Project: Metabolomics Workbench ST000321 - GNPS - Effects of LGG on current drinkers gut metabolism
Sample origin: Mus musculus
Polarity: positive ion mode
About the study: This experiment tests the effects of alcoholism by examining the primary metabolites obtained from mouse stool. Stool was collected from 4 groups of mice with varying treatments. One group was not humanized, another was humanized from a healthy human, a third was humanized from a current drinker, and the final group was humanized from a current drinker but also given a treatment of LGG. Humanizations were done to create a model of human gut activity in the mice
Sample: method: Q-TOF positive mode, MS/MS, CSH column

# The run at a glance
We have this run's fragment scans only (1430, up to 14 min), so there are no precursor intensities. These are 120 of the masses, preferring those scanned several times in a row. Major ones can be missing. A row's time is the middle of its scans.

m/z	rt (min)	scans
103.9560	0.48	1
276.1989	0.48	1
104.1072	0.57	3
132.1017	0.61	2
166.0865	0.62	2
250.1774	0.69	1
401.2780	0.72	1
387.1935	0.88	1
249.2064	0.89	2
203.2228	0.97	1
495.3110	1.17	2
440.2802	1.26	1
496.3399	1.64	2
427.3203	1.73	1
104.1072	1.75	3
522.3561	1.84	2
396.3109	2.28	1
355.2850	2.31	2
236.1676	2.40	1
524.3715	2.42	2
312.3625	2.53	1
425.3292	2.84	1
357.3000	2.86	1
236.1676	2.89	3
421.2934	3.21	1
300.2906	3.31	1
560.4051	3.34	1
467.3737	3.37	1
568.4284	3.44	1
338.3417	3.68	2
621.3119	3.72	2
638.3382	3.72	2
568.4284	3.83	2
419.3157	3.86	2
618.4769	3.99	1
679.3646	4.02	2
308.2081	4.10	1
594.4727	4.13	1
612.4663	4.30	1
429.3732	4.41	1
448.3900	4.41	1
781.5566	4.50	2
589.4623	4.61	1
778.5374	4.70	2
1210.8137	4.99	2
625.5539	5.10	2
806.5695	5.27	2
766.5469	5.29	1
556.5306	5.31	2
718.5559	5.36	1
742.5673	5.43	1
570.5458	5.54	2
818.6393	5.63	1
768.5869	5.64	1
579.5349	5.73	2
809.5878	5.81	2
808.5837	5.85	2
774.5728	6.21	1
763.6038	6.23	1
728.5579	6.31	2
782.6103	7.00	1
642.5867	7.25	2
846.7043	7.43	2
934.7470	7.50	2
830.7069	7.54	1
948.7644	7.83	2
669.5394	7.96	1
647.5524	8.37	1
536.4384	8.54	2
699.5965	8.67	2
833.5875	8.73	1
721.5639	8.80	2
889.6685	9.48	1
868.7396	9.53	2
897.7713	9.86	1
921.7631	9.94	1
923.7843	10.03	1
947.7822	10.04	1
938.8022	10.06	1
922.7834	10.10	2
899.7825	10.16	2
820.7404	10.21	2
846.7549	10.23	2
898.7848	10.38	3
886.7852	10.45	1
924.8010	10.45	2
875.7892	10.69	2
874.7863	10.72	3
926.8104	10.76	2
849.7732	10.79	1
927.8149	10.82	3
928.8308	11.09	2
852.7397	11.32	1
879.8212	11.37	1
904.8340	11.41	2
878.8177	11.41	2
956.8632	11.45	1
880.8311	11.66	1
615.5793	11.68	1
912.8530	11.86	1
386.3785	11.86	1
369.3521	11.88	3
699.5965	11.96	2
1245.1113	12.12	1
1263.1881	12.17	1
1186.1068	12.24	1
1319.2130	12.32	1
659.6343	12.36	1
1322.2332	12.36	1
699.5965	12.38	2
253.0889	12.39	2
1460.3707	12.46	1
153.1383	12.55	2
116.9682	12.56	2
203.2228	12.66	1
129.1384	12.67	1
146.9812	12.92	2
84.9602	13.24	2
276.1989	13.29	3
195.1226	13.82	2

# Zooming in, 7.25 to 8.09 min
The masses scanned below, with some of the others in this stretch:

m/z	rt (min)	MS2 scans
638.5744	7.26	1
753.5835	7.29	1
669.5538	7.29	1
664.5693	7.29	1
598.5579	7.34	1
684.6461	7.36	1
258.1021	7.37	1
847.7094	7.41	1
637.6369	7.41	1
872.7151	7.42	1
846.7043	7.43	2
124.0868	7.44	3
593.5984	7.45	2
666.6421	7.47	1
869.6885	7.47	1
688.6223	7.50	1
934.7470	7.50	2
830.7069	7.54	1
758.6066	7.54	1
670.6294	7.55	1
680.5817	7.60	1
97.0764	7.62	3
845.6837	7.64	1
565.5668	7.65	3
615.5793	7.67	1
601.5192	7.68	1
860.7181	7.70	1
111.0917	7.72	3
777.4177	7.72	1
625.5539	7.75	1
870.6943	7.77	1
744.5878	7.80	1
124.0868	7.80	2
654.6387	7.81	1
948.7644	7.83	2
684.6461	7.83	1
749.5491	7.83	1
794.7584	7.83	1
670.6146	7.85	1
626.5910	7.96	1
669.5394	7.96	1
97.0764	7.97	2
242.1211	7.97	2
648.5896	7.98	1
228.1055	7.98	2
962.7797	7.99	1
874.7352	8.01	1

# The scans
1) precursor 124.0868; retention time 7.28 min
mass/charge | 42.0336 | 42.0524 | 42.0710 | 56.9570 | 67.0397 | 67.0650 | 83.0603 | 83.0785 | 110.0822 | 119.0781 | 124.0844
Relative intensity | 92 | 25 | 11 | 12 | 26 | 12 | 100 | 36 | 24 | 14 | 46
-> The ion is C6H10N3+. Likely class: Organonitrogen compounds.
Peaks: 42.0336 = C2H4N+ (C4H6N2 lost); 83.0603 = C4H7N2+ (C2H3N lost)

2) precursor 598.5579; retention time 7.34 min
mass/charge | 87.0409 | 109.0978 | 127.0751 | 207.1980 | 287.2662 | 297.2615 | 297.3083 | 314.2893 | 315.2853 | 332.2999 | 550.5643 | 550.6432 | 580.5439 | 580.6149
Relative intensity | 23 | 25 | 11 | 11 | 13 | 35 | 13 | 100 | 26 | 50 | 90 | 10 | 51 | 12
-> Losses from the precursor: H2O to 580.5439. By mass alone: 127.0751 C7H11O2+. No confident formula. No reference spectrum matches.

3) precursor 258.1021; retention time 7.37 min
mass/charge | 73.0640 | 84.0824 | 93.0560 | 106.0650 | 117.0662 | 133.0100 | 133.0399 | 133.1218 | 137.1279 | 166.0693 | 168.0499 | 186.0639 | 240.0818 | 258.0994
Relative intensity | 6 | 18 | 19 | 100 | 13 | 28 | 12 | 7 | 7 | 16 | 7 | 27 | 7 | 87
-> By mass alone: 133.1218 C7H17O2+, 106.0650 C7H8N+. No confident formula. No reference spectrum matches.

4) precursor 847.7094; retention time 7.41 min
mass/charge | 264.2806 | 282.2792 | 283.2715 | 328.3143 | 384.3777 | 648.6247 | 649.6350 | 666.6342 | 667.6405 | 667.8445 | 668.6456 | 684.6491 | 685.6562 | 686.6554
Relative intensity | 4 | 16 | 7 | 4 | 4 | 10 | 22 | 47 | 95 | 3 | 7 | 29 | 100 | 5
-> A weak lead: HexCer 42:0;O4, C48H95NO10, [M+H]+. The selected precursor is its M+1 isotope peak.

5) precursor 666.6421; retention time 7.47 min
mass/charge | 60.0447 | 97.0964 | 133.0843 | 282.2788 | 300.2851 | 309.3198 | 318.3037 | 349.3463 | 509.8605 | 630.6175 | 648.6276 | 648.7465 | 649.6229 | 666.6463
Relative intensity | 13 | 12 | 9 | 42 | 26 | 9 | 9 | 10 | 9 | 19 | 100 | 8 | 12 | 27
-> Ion C42H84NO4+, likely [M+H]+ of C42H83NO4; structure open.
Peaks: 60.0447 = C2H6NO+; 282.2788 = C18H36NO+; 630.6175 = C42H80NO2+ (2 H2O lost); 648.6276 = C42H82NO3+ (H2O lost)

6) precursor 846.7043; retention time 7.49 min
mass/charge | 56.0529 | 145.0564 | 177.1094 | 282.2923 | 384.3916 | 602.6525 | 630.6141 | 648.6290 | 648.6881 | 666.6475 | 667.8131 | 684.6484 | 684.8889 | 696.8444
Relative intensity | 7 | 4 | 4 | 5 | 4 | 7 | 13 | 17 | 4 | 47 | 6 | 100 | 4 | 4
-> Likely the lipid HexCer 42:0;O4 (C48H95NO10, [M+H]+).
Peaks: 684.6484 = C42H86NO5+

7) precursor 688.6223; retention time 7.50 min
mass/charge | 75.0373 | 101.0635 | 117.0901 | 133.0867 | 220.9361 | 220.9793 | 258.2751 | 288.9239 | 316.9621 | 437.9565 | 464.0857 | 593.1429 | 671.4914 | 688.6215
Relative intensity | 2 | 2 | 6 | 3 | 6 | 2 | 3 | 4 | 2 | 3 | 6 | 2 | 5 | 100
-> Elutes with scan 5, and the two masses fit one molecule, C42H83NO4, as [M+H]+ there and [M+Na]+ here. So this ion is probably C42H83NNaO4+.

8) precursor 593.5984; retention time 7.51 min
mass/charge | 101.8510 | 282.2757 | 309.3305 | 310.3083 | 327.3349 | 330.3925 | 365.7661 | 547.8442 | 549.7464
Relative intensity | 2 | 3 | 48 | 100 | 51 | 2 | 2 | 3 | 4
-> [M+H]+ of C38H76N2O2; a weak lead is CCCCCCCCCCCCCCCCCC(=O)NCCNC(=O)CCCCCCCCCCCCCCCCC or something close to it. This scan alone may not settle the call.
Peaks: 310.3083 = C20H40NO+; 327.3349 = C20H43N2O+

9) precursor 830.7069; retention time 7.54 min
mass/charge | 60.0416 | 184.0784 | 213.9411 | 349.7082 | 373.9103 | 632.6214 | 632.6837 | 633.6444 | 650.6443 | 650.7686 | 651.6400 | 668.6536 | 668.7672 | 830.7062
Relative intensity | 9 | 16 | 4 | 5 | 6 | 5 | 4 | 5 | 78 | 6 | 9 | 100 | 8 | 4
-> Likely the lipid HexCer 42:0;O3 (C48H95NO9, [M+H]+).
Peaks: 651.6400 = C46H83O+; 668.6536 = C42H86NO4+; 830.7062 = C48H96NO9+ (precursor)

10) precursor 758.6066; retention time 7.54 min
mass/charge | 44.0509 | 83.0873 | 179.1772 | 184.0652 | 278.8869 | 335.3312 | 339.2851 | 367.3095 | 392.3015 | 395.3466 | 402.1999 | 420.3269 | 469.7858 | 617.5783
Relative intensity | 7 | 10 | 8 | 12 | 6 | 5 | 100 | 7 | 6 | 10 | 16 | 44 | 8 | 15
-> The ion is C43H85NO7P+.

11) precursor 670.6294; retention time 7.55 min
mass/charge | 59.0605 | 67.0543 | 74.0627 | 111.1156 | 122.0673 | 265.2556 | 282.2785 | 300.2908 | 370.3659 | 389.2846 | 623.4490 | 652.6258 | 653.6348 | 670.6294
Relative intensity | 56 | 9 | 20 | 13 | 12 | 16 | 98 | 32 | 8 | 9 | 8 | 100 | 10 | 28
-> By mass alone: 67.0543 C5H7+, 59.0605 C2H7N2+. No confident formula. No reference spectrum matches.

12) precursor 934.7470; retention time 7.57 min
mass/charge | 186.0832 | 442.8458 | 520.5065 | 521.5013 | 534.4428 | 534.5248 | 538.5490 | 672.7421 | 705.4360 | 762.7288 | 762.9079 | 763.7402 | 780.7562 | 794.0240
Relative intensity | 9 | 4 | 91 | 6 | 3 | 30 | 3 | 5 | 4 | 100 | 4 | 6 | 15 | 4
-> Tentative composition C52H105NO10P+.
Peaks: 520.5065 = C34H66NO2+; 762.7288 = C49H96NO4+

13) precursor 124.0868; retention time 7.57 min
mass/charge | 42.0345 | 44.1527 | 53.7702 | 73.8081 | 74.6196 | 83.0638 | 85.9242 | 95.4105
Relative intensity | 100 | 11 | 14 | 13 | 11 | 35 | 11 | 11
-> Tentative composition C6H10N3+. Much of the strong signal is not assigned to this ion.

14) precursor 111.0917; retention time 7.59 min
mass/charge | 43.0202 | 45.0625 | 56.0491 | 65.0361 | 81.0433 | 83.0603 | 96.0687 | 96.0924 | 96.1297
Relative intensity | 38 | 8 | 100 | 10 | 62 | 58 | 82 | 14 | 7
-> The ion is C6H11N2+.
Peaks: 56.0491 = C3H6N+ (C3H5N lost); 83.0603 = C4H7N2+ (C2H4 lost)

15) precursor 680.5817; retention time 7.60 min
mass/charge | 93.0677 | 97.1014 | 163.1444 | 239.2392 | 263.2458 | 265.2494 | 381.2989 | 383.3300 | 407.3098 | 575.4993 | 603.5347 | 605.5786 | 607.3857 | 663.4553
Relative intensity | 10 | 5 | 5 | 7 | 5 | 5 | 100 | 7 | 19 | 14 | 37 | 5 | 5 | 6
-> Tentative composition C41H78NO6+.
Peaks: 97.1014 = C7H13+; 381.2989 = C23H41O4+; 575.4993 = C37H67O4+

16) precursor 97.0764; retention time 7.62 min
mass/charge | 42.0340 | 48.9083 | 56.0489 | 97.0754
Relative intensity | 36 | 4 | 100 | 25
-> Tentative composition C5H9N2+.
Peaks: 42.0340 = C2H4N+ (C3H5N lost); 56.0489 = C3H6N+ (C2H3N lost); 97.0754 = C5H9N2+ (precursor)

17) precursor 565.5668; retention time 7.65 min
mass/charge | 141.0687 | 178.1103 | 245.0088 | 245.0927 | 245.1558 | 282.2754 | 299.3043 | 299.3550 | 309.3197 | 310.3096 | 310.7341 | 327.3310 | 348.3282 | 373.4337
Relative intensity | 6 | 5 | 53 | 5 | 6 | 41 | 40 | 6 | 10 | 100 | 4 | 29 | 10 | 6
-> [M+H]+ of C36H72N2O2; a weak lead is N-[2-(hexadecanoylamino)ethyl]octadecanamide, CCCCCCCCCCCCCCCCCC(=O)NCCNC(=O)CCCCCCCCCCCCCCC or something close to it.
Peaks: 299.3043 = C18H39N2O+; 310.3096 = C20H40NO+
Possible structures for C36H72N2O2 [M+H]+ (probability): N-[2-(hexadecanoylamino)ethyl]octadecanamide, CCCCCCCCCCCCCCCCCC(=O)NCCNC(=O)CCCCCCCCCCCCCCC (0.40); N-[4-(hexadecanoylamino)butyl]hexadecanamide, CCCCCCCCCCCCCCCC(=O)NCCCCNC(=O)CCCCCCCCCCCCCCC (0.22); other (0.38)

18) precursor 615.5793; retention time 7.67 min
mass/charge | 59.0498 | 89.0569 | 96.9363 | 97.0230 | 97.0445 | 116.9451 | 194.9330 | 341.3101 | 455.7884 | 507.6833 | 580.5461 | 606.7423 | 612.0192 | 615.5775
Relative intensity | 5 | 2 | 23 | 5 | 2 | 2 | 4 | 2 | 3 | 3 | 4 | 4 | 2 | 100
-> The ion is C38H76N2NaO2+. This ion alone may not settle the call.

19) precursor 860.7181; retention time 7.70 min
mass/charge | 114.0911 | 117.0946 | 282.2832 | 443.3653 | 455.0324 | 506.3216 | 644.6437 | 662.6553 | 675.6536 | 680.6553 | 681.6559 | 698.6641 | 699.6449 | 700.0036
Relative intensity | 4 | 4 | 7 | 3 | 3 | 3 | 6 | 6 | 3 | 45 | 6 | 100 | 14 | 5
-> Ion C49H98NO10+, likely [M+H]+ of C49H97NO10; structure open.
Peaks: 662.6553 = C47H84N+; 698.6641 = C43H88NO5+; 699.6449 = C43H87O6+

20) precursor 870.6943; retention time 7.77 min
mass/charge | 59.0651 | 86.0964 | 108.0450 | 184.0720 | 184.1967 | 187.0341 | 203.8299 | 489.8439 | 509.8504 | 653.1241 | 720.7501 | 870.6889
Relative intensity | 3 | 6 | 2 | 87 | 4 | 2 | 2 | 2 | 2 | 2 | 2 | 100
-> Fragments are those of a phosphatidylcholine. Mass fits PC 42:2, C50H96NO8P, as [M+H]+.
Peaks: 86.0964 = C5H12N+; 184.0720 = C5H15NO4P+; 870.6889 = C50H97NO8P+ (precursor)

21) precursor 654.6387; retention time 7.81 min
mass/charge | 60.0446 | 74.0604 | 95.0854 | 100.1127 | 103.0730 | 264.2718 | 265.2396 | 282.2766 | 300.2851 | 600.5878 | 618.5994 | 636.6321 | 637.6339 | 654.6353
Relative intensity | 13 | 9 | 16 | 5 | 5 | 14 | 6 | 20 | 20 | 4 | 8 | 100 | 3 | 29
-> The ion is C41H84NO4+. This scan alone may not settle the call.

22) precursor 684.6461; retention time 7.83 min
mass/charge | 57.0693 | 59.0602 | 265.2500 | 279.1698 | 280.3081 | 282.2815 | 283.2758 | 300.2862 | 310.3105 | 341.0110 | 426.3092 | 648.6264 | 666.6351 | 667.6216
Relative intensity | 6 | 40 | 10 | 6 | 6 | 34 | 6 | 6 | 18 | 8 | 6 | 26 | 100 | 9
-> By mass alone: 59.0602 C2H7N2+, 57.0693 C4H9+. No confident formula. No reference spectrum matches.

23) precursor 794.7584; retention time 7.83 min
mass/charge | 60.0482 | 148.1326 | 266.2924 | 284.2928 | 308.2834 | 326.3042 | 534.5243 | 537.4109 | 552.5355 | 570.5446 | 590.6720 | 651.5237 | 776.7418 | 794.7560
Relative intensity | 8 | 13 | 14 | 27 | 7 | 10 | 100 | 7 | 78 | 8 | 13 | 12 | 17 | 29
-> Tentative composition C50H100NO5+.

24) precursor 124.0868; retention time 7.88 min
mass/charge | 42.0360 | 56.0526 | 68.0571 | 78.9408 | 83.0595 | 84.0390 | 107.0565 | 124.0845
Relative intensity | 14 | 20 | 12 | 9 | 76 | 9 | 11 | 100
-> By mass alone: 83.0595 C4H7N2+. Formula candidates: C6H10N3+, score 0.57. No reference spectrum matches.

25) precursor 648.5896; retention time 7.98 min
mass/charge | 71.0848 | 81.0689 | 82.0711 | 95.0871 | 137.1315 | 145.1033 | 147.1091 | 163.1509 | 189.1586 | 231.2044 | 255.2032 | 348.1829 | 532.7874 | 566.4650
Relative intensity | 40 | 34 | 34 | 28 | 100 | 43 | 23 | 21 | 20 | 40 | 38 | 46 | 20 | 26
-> By mass alone: 137.1315 C10H17+, 81.0689 C6H9+, 71.0848 C5H11+. No confident formula. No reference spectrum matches.

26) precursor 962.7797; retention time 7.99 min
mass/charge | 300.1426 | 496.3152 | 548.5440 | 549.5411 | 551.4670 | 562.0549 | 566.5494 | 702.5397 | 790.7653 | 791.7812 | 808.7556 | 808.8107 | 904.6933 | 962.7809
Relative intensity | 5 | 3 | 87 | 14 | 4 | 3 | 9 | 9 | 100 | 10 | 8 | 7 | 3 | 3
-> Tentative composition C54H109NO10P+.
Peaks: 300.1426 = C14H22NO6+; 566.5494 = C36H72NO3+; 702.5397 = C39H77NO7P+; 791.7812 = C52H103O4+; 808.8107 = C52H106NO4+; 962.7809 = C54H109NO10P+ (precursor)

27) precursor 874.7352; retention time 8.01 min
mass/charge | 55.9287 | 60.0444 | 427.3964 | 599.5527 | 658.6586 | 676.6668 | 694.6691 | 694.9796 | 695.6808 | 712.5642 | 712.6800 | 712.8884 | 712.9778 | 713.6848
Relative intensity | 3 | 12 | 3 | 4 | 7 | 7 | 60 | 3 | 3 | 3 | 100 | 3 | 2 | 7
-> Lipid HexCer 44:0;O4 (C50H99NO10, [M+H]+); chains and positions are not fixed.
Peaks: 60.0444 = C2H6NO+; 694.6691 = C44H88NO4+; 712.6800 = C44H90NO5+

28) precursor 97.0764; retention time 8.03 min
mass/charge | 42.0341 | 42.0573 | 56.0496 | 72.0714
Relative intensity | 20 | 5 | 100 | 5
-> The ion is C5H9N2+.
Peaks: 42.0341 = C2H4N+ (C3H5N lost); 56.0496 = C3H6N+ (C2H3N lost)

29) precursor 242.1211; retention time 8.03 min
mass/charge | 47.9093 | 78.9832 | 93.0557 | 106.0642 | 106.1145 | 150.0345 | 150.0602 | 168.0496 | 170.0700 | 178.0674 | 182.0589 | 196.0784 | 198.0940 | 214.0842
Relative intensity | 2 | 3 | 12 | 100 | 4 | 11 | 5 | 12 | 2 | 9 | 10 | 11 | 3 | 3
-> Tentative composition C12H20NO2S+. This spectrum alone may not be enough to confirm it.
Peaks: 106.0642 = C7H8N+; 178.0674 = C10H12NS+; 196.0784 = C10H14NOS+ (C2H6O lost)

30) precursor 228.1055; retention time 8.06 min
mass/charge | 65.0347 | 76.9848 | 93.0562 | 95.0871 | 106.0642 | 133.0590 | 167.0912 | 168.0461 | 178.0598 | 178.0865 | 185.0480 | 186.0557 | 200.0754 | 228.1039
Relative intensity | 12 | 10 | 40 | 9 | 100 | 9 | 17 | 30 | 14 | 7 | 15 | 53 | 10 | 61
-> Tentative composition C11H18NO2S+. This spectrum alone may not be enough to confirm it.
Peaks: 93.0562 = C6H7N+•; 106.0642 = C7H8N+; 168.0461 = C8H10NOS+ (C3H8O lost); 228.1039 = C11H18NO2S+ (precursor)

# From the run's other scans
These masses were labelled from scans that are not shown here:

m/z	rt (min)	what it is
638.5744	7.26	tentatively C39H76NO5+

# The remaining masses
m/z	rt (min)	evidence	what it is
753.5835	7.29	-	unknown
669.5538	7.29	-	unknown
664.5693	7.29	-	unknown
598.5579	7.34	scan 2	unknown
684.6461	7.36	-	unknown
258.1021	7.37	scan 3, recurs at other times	unknown (perhaps background, or a peak's tail)
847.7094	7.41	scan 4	perhaps an isotope peak of C48H96NO10+
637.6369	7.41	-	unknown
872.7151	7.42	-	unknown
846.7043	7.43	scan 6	likely HexCer 42:0;O4, C48H95NO10 [M+H]+
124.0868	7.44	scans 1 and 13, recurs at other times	C6H10N3+ (perhaps background, or a peak's tail)
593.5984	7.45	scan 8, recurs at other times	tentatively CCCCCCCCCCCCCCCCCC(=O)NCCNC(=O)CCCCCCCCCCCCCCCCC or an isomer, C38H76N2O2 [M+H]+, usually a lab contaminant (perhaps background, or a peak's tail)
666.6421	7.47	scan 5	probably C42H83NO4 [M+H]+
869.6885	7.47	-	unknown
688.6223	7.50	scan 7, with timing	probably [M+Na]+ of the molecule that gives 666.6421 (C42H83NO4)
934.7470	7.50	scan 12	tentatively C52H105NO10P+
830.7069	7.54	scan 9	likely HexCer 42:0;O3, C48H95NO9 [M+H]+
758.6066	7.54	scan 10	probably C43H85NO7P+
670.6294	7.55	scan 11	unknown
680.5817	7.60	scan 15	tentatively C41H78NO6+
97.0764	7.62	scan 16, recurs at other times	tentatively C5H9N2+ (perhaps background, or a peak's tail)
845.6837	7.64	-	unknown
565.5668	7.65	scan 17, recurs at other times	tentatively N-[2-(hexadecanoylamino)ethyl]octadecanamide or an isomer, C36H72N2O2 [M+H]+, usually a lab contaminant (perhaps background, or a peak's tail)
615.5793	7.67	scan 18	probably C38H76N2NaO2+
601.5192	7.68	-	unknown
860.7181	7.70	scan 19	probably C49H97NO10 [M+H]+
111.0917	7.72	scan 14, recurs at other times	C6H11N2+ (perhaps background, or a peak's tail)
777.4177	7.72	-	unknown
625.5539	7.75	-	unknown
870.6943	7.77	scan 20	PC 42:2, C50H96NO8P [M+H]+
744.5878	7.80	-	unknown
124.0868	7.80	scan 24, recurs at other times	unknown (perhaps background, or a peak's tail)
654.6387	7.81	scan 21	probably C41H84NO4+
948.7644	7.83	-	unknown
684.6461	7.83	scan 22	unknown
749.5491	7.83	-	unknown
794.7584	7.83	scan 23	tentatively C50H100NO5+
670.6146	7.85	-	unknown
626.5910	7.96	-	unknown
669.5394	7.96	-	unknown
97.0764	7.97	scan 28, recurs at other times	C5H9N2+ (perhaps background, or a peak's tail)
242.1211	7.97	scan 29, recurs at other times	tentatively C12H20NO2S+ (perhaps background, or a peak's tail)
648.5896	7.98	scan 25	unknown
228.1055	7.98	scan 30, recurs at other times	tentatively C11H18NO2S+ (perhaps background, or a peak's tail)
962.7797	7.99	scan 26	tentatively C54H109NO10P+
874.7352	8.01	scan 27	HexCer 44:0;O4, C50H99NO10 [M+H]+

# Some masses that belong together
- At 7.47 min, 2 masses probably come from one molecule, C42H83NO4: 666.6421 [M+H]+ and 688.6223 [M+Na]+.